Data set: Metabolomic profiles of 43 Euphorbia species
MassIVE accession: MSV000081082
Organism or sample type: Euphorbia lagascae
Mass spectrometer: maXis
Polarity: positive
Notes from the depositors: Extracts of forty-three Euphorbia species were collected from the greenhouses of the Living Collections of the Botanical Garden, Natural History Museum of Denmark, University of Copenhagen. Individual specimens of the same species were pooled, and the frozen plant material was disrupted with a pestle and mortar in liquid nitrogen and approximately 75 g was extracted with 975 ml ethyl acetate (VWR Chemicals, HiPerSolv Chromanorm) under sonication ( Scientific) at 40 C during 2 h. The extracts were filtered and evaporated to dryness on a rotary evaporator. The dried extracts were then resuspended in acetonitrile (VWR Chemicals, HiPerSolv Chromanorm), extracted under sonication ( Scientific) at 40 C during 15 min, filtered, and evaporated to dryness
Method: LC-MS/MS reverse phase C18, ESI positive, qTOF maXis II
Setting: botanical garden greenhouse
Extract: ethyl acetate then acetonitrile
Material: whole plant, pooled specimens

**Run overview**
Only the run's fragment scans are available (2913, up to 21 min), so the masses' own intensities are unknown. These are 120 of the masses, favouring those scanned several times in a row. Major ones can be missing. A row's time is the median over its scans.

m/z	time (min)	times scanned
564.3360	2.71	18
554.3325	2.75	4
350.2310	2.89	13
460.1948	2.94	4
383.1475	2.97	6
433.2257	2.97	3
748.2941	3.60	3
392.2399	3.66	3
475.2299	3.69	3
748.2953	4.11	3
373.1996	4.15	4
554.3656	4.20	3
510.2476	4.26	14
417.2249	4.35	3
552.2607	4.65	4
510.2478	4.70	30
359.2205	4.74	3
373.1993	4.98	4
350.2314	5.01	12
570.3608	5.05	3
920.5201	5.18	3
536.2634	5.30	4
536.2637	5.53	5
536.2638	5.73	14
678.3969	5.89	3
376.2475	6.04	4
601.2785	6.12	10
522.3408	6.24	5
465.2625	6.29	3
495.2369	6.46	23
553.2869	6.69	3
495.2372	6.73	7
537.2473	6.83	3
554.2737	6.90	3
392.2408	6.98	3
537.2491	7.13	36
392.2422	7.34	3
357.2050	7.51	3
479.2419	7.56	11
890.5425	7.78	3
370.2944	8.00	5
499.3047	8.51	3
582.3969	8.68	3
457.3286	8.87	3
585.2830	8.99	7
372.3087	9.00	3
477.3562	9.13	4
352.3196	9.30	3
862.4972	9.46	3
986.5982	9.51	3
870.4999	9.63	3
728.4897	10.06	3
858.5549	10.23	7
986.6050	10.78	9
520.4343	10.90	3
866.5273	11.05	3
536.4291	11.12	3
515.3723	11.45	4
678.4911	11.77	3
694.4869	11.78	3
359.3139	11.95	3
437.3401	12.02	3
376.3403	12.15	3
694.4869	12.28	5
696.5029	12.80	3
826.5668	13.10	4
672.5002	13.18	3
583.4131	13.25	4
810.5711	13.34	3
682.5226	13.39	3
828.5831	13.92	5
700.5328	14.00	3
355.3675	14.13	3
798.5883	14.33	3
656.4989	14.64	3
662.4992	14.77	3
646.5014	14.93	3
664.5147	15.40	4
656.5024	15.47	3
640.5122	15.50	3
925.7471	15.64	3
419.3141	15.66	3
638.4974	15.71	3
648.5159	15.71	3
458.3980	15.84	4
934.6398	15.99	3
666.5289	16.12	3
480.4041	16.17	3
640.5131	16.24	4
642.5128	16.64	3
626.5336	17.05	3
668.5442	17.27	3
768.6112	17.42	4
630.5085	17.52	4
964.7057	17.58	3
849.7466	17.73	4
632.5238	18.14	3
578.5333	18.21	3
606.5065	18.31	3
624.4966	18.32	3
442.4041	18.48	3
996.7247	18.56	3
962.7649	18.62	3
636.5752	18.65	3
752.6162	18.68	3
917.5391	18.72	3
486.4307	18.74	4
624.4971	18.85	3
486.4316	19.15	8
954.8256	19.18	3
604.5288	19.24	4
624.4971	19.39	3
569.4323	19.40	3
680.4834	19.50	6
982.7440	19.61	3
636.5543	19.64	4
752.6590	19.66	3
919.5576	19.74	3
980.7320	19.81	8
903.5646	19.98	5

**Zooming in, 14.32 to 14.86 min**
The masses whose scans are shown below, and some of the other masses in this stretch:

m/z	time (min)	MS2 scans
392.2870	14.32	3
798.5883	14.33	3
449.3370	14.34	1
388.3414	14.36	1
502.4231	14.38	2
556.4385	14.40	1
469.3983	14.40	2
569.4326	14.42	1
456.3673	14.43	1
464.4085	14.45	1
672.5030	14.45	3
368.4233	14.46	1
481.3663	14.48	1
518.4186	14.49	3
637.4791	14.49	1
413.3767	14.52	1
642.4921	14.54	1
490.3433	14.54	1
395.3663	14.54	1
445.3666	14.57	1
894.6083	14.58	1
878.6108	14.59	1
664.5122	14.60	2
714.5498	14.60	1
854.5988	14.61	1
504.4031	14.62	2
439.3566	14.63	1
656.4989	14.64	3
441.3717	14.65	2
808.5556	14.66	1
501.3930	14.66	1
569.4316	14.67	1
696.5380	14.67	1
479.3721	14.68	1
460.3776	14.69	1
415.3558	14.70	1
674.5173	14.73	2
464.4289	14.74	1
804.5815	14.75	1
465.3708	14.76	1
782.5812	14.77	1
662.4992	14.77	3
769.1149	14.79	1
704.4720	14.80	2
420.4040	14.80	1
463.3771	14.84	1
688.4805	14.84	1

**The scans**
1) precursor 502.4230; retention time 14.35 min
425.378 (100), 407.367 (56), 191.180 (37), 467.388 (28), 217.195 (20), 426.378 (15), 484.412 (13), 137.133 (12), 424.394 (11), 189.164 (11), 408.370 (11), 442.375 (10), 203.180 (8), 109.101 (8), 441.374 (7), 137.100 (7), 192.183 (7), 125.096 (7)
Neutral losses: H2O to 484.412. Low-mass fragments fit 109.101 C8H13+.

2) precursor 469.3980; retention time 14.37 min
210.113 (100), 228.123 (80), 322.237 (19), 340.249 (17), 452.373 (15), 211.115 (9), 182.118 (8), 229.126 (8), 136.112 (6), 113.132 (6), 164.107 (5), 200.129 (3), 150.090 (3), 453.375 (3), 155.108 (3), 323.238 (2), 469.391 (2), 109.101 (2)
Likely formula C27H49NO4 ([M+NH4]+, ion C27H53N2O4+).

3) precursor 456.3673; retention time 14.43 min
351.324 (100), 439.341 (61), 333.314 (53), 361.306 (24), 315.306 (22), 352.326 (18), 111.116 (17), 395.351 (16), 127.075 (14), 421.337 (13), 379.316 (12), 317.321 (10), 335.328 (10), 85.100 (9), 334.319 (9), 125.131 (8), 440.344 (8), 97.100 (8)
Likely formula C26H46O5 ([M+NH4]+, ion C26H50NO5+). Confidence 0.95.
Candidates for C26H46O5 [M+NH4]+, with the chance of each:
  CCCCCCCCCCCCCCCCCC=C1CC(CO)(COC(C)=O)OC1=O: 46%
  something else: 54%
Peak formulas, by exact mass:
  85.100 = C6H13+
  97.100 = C7H13+
  111.116 = C8H15+
  125.131 = C9H17+
  127.075 = C7H11O2+
  333.314 = C23H41O+
  335.328 = C23H43O+
  351.324 = C23H43O2+
  361.306 = C24H41O2+
  379.316 = C24H43O3+ (loss of C2H7NO2)
  395.351 = C25H47O3+ (loss of CH3NO2)

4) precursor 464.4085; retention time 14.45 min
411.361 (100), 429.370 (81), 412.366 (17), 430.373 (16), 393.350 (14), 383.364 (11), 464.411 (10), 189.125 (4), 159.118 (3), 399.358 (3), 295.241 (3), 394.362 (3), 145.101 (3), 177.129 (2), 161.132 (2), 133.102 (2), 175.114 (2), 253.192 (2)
Likely formula C29H50O3 ([M+NH4]+, ion C29H54NO3+). Confidence 0.96.
Peak formulas, by exact mass:
  383.364 = C28H47+
  393.350 = C29H45+
  411.361 = C29H47O+ (loss of 2 H2O + NH3)
  429.370 = C29H49O2+ (loss of H2O + NH3)
  464.411 = C29H54NO3+ (precursor)

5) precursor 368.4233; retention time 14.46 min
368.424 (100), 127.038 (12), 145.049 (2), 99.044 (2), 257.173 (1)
Ion formula probably C25H54N+.

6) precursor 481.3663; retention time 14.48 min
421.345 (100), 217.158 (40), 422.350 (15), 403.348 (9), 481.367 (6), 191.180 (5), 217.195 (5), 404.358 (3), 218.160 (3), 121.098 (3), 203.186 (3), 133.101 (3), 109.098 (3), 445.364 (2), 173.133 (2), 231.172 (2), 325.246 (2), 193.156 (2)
The ion is C32H49O3+. Confidence 0.91.
Peak formulas, by exact mass:
  217.158 = C15H21O+
  421.345 = C30H45O+ (loss of C2H4O2)
  481.367 = C32H49O3+ (precursor)

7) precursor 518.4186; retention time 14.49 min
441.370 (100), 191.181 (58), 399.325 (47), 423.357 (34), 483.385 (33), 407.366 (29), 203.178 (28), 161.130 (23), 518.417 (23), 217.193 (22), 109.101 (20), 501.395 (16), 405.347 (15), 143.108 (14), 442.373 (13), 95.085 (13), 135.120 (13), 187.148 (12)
Likely formula C32H52O4 ([M+NH4]+, ion C32H56NO4+). Confidence 0.95.
Peak formulas, by exact mass:
  95.085 = C7H11+
  109.101 = C8H13+
  203.178 = C15H23+
  217.193 = C16H25+
  405.347 = C30H45+
  407.366 = C30H47+
  423.357 = C30H47O+
  441.370 = C30H49O2+ (loss of C2H7NO2)
  518.417 = C32H56NO4+ (precursor)

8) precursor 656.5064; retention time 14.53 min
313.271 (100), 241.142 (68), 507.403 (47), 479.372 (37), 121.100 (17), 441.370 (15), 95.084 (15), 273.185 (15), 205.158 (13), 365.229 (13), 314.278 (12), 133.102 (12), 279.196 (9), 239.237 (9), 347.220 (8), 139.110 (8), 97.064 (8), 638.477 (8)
The ion is C37H70NO8+. Confidence 0.99.
Peak formulas, by exact mass:
  95.084 = C7H11+
  97.064 = C6H9O+
  139.110 = C9H15O+
  205.158 = C14H21O+
  241.142 = C13H21O4+
  313.271 = C19H37O3+
  347.220 = C21H31O4+
  479.372 = C29H51O5+

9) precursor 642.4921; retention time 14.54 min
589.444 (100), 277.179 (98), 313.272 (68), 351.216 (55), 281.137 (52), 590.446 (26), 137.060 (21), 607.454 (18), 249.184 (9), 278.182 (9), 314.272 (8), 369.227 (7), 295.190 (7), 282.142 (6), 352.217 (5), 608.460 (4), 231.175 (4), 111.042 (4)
The ion is C36H68NO8+. Confidence 0.91.
Peak formulas, by exact mass:
  249.184 = C16H25O2+
  277.179 = C17H25O3+
  281.137 = C15H21O5+
  313.272 = C19H37O3+
  351.216 = C23H29NO2+•
  589.444 = C36H61O6+ (loss of 2 H2O + NH3)
  607.454 = C36H63O7+ (loss of H2O + NH3)

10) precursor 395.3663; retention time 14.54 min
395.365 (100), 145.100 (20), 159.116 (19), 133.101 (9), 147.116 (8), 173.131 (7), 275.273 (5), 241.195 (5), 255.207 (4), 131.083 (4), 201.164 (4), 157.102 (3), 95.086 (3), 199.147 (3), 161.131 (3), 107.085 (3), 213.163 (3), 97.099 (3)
Ion formula probably C29H47+. Confidence 0.88.
Candidates, with the chance of each:
  Ikshusterol, CCC(CCC(C)C1CCC2C3C(O)C=C4CC(O)CCC4(C)C3CCC12C)C(C)C as [M+H-2H2O]+: 19%
  Stigmast-4-ene-3,6-diol, CCC(CCC(C)C1CCC2C3CC(O)C4=CC(O)CCC4(C)C3CCC12C)C(C)C as [M+H-2H2O]+: 4%
  CCC(CCC(C)C1CCC2C3C=CC4=CC=CCC4(C)C3CCC12C)C(C)C as [M+H]+: 4%
  something else: 73%
Peak formulas, by exact mass:
  107.085 = C8H11+
  145.100 = C11H13+
  159.116 = C12H15+
  173.131 = C13H17+
  199.147 = C15H19+
  395.365 = C29H47+ (precursor)

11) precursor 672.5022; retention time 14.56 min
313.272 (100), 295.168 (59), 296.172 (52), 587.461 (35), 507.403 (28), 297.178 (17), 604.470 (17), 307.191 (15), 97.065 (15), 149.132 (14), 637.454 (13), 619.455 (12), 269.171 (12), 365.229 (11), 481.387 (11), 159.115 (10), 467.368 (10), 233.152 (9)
Low-mass fragments fit 159.115 C12H15+.

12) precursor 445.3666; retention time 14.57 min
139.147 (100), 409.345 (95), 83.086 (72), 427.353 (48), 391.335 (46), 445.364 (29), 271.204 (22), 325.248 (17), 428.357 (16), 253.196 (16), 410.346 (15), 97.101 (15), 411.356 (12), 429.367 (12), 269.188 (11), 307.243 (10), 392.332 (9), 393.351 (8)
Neutral losses: H2O to 427.353, 2 H2O to 409.345. Low-mass fragments fit 139.147 C10H19+, 97.101 C7H13+.

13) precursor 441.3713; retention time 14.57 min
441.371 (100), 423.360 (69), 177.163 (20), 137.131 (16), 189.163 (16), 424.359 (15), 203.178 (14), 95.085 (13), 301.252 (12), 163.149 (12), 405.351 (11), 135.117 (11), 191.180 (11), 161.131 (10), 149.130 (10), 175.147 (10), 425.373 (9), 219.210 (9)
The ion is C30H49O2+. Confidence 1.00. Class: Prenol lipids.
Peak formulas, by exact mass:
  95.085 = C7H11+
  137.131 = C10H17+
  175.147 = C13H19+
  177.163 = C13H21+
  189.163 = C14H21+
  203.178 = C15H23+
  219.210 = C16H27+
  301.252 = C21H33O+
  423.360 = C30H47O+ (loss of H2O)
  441.371 = C30H49O2+ (precursor)

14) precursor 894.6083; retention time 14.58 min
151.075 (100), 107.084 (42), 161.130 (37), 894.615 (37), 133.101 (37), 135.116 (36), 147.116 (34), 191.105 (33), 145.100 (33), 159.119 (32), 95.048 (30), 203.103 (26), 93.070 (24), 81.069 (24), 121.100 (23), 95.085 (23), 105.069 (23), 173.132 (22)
Low-mass fragments fit 173.132 C13H17+, 145.100 C11H13+, 107.084 C8H11+, 105.069 C8H9+, 95.085 C7H11+, 93.070 C7H9+, 81.069 C6H9+.

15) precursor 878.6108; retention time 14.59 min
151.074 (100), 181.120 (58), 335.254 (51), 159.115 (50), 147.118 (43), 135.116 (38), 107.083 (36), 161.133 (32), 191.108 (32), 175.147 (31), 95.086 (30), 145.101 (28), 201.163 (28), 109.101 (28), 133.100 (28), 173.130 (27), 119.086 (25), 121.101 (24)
Low-mass fragments fit 173.130 C13H17+, 159.115 C12H15+, 109.101 C8H13+.

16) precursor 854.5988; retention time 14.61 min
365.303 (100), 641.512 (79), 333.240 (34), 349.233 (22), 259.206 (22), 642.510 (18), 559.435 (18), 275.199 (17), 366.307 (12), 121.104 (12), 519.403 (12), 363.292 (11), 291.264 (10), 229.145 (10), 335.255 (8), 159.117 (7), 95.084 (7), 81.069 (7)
Low-mass fragments fit 81.069 C6H9+.

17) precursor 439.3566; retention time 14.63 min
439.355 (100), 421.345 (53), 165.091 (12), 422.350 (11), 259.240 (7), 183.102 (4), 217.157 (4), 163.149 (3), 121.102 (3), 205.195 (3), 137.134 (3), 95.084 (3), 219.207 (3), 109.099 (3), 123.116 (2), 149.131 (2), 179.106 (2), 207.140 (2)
The ion is C30H47O2+. Confidence 0.95.
Peak formulas, by exact mass:
  95.084 = C7H11+
  123.116 = C9H15+
  165.091 = C10H13O2+
  179.106 = C11H15O2+
  217.157 = C15H21O+
  259.240 = C19H31+
  421.345 = C30H45O+ (loss of H2O)
  439.355 = C30H47O2+ (precursor)

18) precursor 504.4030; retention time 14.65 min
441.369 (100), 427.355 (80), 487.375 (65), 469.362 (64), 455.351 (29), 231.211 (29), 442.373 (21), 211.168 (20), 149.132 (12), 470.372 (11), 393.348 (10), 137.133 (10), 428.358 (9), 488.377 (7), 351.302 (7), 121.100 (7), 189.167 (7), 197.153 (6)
The ion is C31H54NO4+. Confidence 1.00.
Peak formulas, by exact mass:
  197.153 = C12H21O2+
  211.168 = C13H23O2+
  393.348 = C29H45+
  427.355 = C29H47O2+ (loss of C2H7NO2)
  441.369 = C30H49O2+ (loss of CH5NO2)
  455.351 = C30H47O3+
  469.362 = C31H49O3+ (loss of H2O + NH3)
  470.372 = C31H50O3+•
  487.375 = C31H51O4+ (loss of NH3)

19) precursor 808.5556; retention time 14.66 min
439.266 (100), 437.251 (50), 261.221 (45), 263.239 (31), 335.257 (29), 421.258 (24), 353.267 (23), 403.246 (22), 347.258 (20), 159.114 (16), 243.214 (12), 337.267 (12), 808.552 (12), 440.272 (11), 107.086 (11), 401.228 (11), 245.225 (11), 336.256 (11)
Ion formula probably C45H78NO11+. Confidence 0.50.
Peak formulas, by exact mass:
  245.225 = C18H29+
  261.221 = C18H29O+
  347.258 = C25H33N+•
  353.267 = C21H37O4+
  401.228 = C24H33O5+
  403.246 = C24H35O5+
  421.258 = C27H35NO3+•
  437.251 = C24H37O7+
  439.266 = C24H39O7+
  808.552 = C45H78NO11+ (precursor)

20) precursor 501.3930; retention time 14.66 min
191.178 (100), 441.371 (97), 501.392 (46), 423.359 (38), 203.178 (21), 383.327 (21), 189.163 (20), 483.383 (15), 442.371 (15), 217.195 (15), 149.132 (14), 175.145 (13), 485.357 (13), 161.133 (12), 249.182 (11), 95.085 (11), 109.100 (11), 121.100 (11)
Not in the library, but it fragments like Oleanolic acid 3-acetate (CC(=O)OC1CCC2(C)C(CCC3(C)C2CC=C2C4CC(C)(C)CCC4(C(=O)O)CCC23C)C1(C)C) offset by +2.0157 = +H2. Formula C32H52O4, [M+H]+. The link is tentative.
Peak formulas, by exact mass:
  95.085 = C7H11+
  109.100 = C8H13+
  189.163 = C14H21+
  191.178 = C14H23+
  203.178 = C15H23+
  249.182 = C16H25O2+
  441.371 = C30H49O2+ (loss of C2H4O2)
  501.392 = C32H53O4+ (precursor)

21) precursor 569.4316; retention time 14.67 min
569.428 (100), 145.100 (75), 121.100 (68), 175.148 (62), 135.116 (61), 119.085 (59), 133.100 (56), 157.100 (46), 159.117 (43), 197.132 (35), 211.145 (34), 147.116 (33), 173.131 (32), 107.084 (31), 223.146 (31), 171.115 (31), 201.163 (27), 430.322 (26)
Tentatively Zeaxanthin, CC(C=CC=C(C)C=CC1=C(C)CC(O)CC1(C)C)=CC=CC=C(C)C=CC=C(C)C=CC1=C(C)CC(O)CC1(C)C or a related isomer (C40H56O2, [M+H]+). Confidence 0.63. Class: Prenol lipids.
Candidates for C40H56O2 [M+H]+, with the chance of each:
  Zeaxanthin, CC(C=CC=C(C)C=CC1=C(C)CC(O)CC1(C)C)=CC=CC=C(C)C=CC=C(C)C=CC1=C(C)CC(O)CC1(C)C: 48%
  something else: 52%
Peak formulas, by exact mass:
  107.084 = C8H11+
  119.085 = C9H11+
  145.100 = C11H13+
  157.100 = C12H13+
  171.115 = C13H15+
  173.131 = C13H17+
  201.163 = C15H21+
  223.146 = C17H19+
  569.428 = C40H57O2+ (precursor)

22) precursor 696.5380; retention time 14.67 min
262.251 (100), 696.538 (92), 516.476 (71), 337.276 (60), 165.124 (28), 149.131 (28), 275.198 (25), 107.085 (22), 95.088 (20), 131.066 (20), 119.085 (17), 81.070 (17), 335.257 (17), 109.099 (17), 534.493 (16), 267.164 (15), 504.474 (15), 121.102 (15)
Ion formula probably C40H74NO8+. Confidence 0.84.
Peak formulas, by exact mass:
  81.070 = C6H9+
  107.085 = C8H11+
  109.099 = C8H13+
  119.085 = C9H11+
  262.251 = C18H32N+
  275.198 = C18H27O2+
  335.257 = C21H35O3+
  504.474 = C33H62NO2+
  516.476 = C34H62NO2+
  696.538 = C40H74NO8+ (precursor)

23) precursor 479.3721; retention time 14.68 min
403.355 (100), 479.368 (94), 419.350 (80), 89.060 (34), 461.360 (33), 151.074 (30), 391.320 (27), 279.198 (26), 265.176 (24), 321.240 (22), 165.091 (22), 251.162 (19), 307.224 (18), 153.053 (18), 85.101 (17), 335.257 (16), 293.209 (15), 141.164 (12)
The ion is C29H51O5+. Confidence 0.96.
Peak formulas, by exact mass:
  85.101 = C6H13+
  151.074 = C9H11O2+
  153.053 = C8H9O3+
  251.162 = C15H23O3+
  293.209 = C18H29O3+
  307.224 = C19H31O3+
  321.240 = C20H33O3+
  335.257 = C21H35O3+
  403.355 = C27H47O2+ (loss of C2H4O3)
  419.350 = C27H47O3+ (loss of C2H4O2)
  461.360 = C29H49O4+ (loss of H2O)
  479.368 = C29H51O5+ (precursor)

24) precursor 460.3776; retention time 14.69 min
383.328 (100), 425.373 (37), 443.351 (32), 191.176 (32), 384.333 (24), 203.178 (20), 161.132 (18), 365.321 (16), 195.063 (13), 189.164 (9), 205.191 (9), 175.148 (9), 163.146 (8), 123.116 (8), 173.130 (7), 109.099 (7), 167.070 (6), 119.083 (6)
Low-mass fragments fit 173.130 C13H17+, 123.116 C9H15+.

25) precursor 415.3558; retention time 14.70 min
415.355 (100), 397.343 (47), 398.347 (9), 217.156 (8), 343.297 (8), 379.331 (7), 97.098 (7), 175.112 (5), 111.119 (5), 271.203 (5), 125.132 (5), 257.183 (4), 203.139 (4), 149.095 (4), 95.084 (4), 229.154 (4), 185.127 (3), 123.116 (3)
The ion is C28H47O2+. Confidence 0.99. Class: Steroids and steroid derivatives.
Candidates for C28H46O2 [M+H]+, with the chance of each:
  CC(C)C(C)C=CC(C)C1CCC2C3CCC4CC(O)CCC4(C)C3C(=O)CC12C: 13%
  CC(C)CCCC(C)C1CCC2C3CCC4C5(CO5)C(=O)CCC4(C)C3CCC12C: 8%
  CC(C)C(C)CCC(C)C1CCC2C3=CC4OC45CC(O)CCC5(C)C3CCC21C: 4%
  something else: 75%
Peak formulas, by exact mass:
  95.084 = C7H11+
  123.116 = C9H15+
  125.132 = C9H17+
  149.095 = C10H13O+
  217.156 = C15H21O+
  271.203 = C19H27O+
  343.297 = C24H39O+ (loss of C4H8O)
  379.331 = C28H43+ (loss of 2 H2O)
  397.343 = C28H45O+ (loss of H2O)
  415.355 = C28H47O2+ (precursor)

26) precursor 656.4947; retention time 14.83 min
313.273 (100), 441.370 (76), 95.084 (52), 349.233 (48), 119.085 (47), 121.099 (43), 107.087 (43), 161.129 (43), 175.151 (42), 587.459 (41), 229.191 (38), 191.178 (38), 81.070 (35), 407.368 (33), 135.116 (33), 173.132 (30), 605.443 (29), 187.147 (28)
Low-mass fragments fit 173.132 C13H17+, 119.085 C9H11+, 81.070 C6H9+.

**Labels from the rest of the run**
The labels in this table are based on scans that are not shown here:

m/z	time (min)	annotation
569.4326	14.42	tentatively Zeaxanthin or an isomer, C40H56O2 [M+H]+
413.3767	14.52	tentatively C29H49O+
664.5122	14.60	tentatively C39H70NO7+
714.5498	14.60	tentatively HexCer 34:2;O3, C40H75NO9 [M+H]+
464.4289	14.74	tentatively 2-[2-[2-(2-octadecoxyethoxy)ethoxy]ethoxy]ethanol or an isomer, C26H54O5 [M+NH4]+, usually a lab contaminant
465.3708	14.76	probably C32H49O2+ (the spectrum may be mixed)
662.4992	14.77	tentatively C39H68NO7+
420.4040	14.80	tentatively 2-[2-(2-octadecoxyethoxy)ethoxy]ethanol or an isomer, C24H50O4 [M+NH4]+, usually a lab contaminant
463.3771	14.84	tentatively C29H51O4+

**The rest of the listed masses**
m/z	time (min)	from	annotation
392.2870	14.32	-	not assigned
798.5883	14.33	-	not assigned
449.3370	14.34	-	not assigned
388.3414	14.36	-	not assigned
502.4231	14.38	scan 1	not assigned
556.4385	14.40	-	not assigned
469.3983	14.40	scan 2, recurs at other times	probably C27H49NO4 [M+NH4]+ (perhaps background, or a peak's tail)
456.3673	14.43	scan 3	probably C26H46O5 [M+NH4]+
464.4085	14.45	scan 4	probably C29H50O3 [M+NH4]+
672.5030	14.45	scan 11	not assigned
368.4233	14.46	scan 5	tentatively C25H54N+
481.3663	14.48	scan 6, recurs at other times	C32H49O3+ (perhaps background, or a peak's tail)
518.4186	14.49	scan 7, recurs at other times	probably C32H52O4 [M+NH4]+ (perhaps background, or a peak's tail)
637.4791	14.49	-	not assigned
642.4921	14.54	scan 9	C36H68NO8+
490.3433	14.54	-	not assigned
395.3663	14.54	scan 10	tentatively C29H47+
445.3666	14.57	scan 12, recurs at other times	not assigned (perhaps background, or a peak's tail)
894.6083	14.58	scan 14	not assigned
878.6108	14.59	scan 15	not assigned
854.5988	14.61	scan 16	not assigned
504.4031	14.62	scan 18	C31H54NO4+
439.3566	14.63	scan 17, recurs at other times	C30H47O2+ (perhaps background, or a peak's tail)
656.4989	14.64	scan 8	C37H70NO8+
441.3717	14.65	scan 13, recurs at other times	C30H49O2+ (perhaps background, or a peak's tail)
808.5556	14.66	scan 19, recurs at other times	tentatively C45H78NO11+ (perhaps background, or a peak's tail)
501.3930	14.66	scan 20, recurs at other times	probably C32H52O4 [M+H]+ (perhaps background, or a peak's tail)
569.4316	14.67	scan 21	tentatively Zeaxanthin or an isomer, C40H56O2 [M+H]+
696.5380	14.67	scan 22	tentatively C40H74NO8+
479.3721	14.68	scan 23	C29H51O5+
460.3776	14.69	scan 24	not assigned
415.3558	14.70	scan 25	C28H47O2+
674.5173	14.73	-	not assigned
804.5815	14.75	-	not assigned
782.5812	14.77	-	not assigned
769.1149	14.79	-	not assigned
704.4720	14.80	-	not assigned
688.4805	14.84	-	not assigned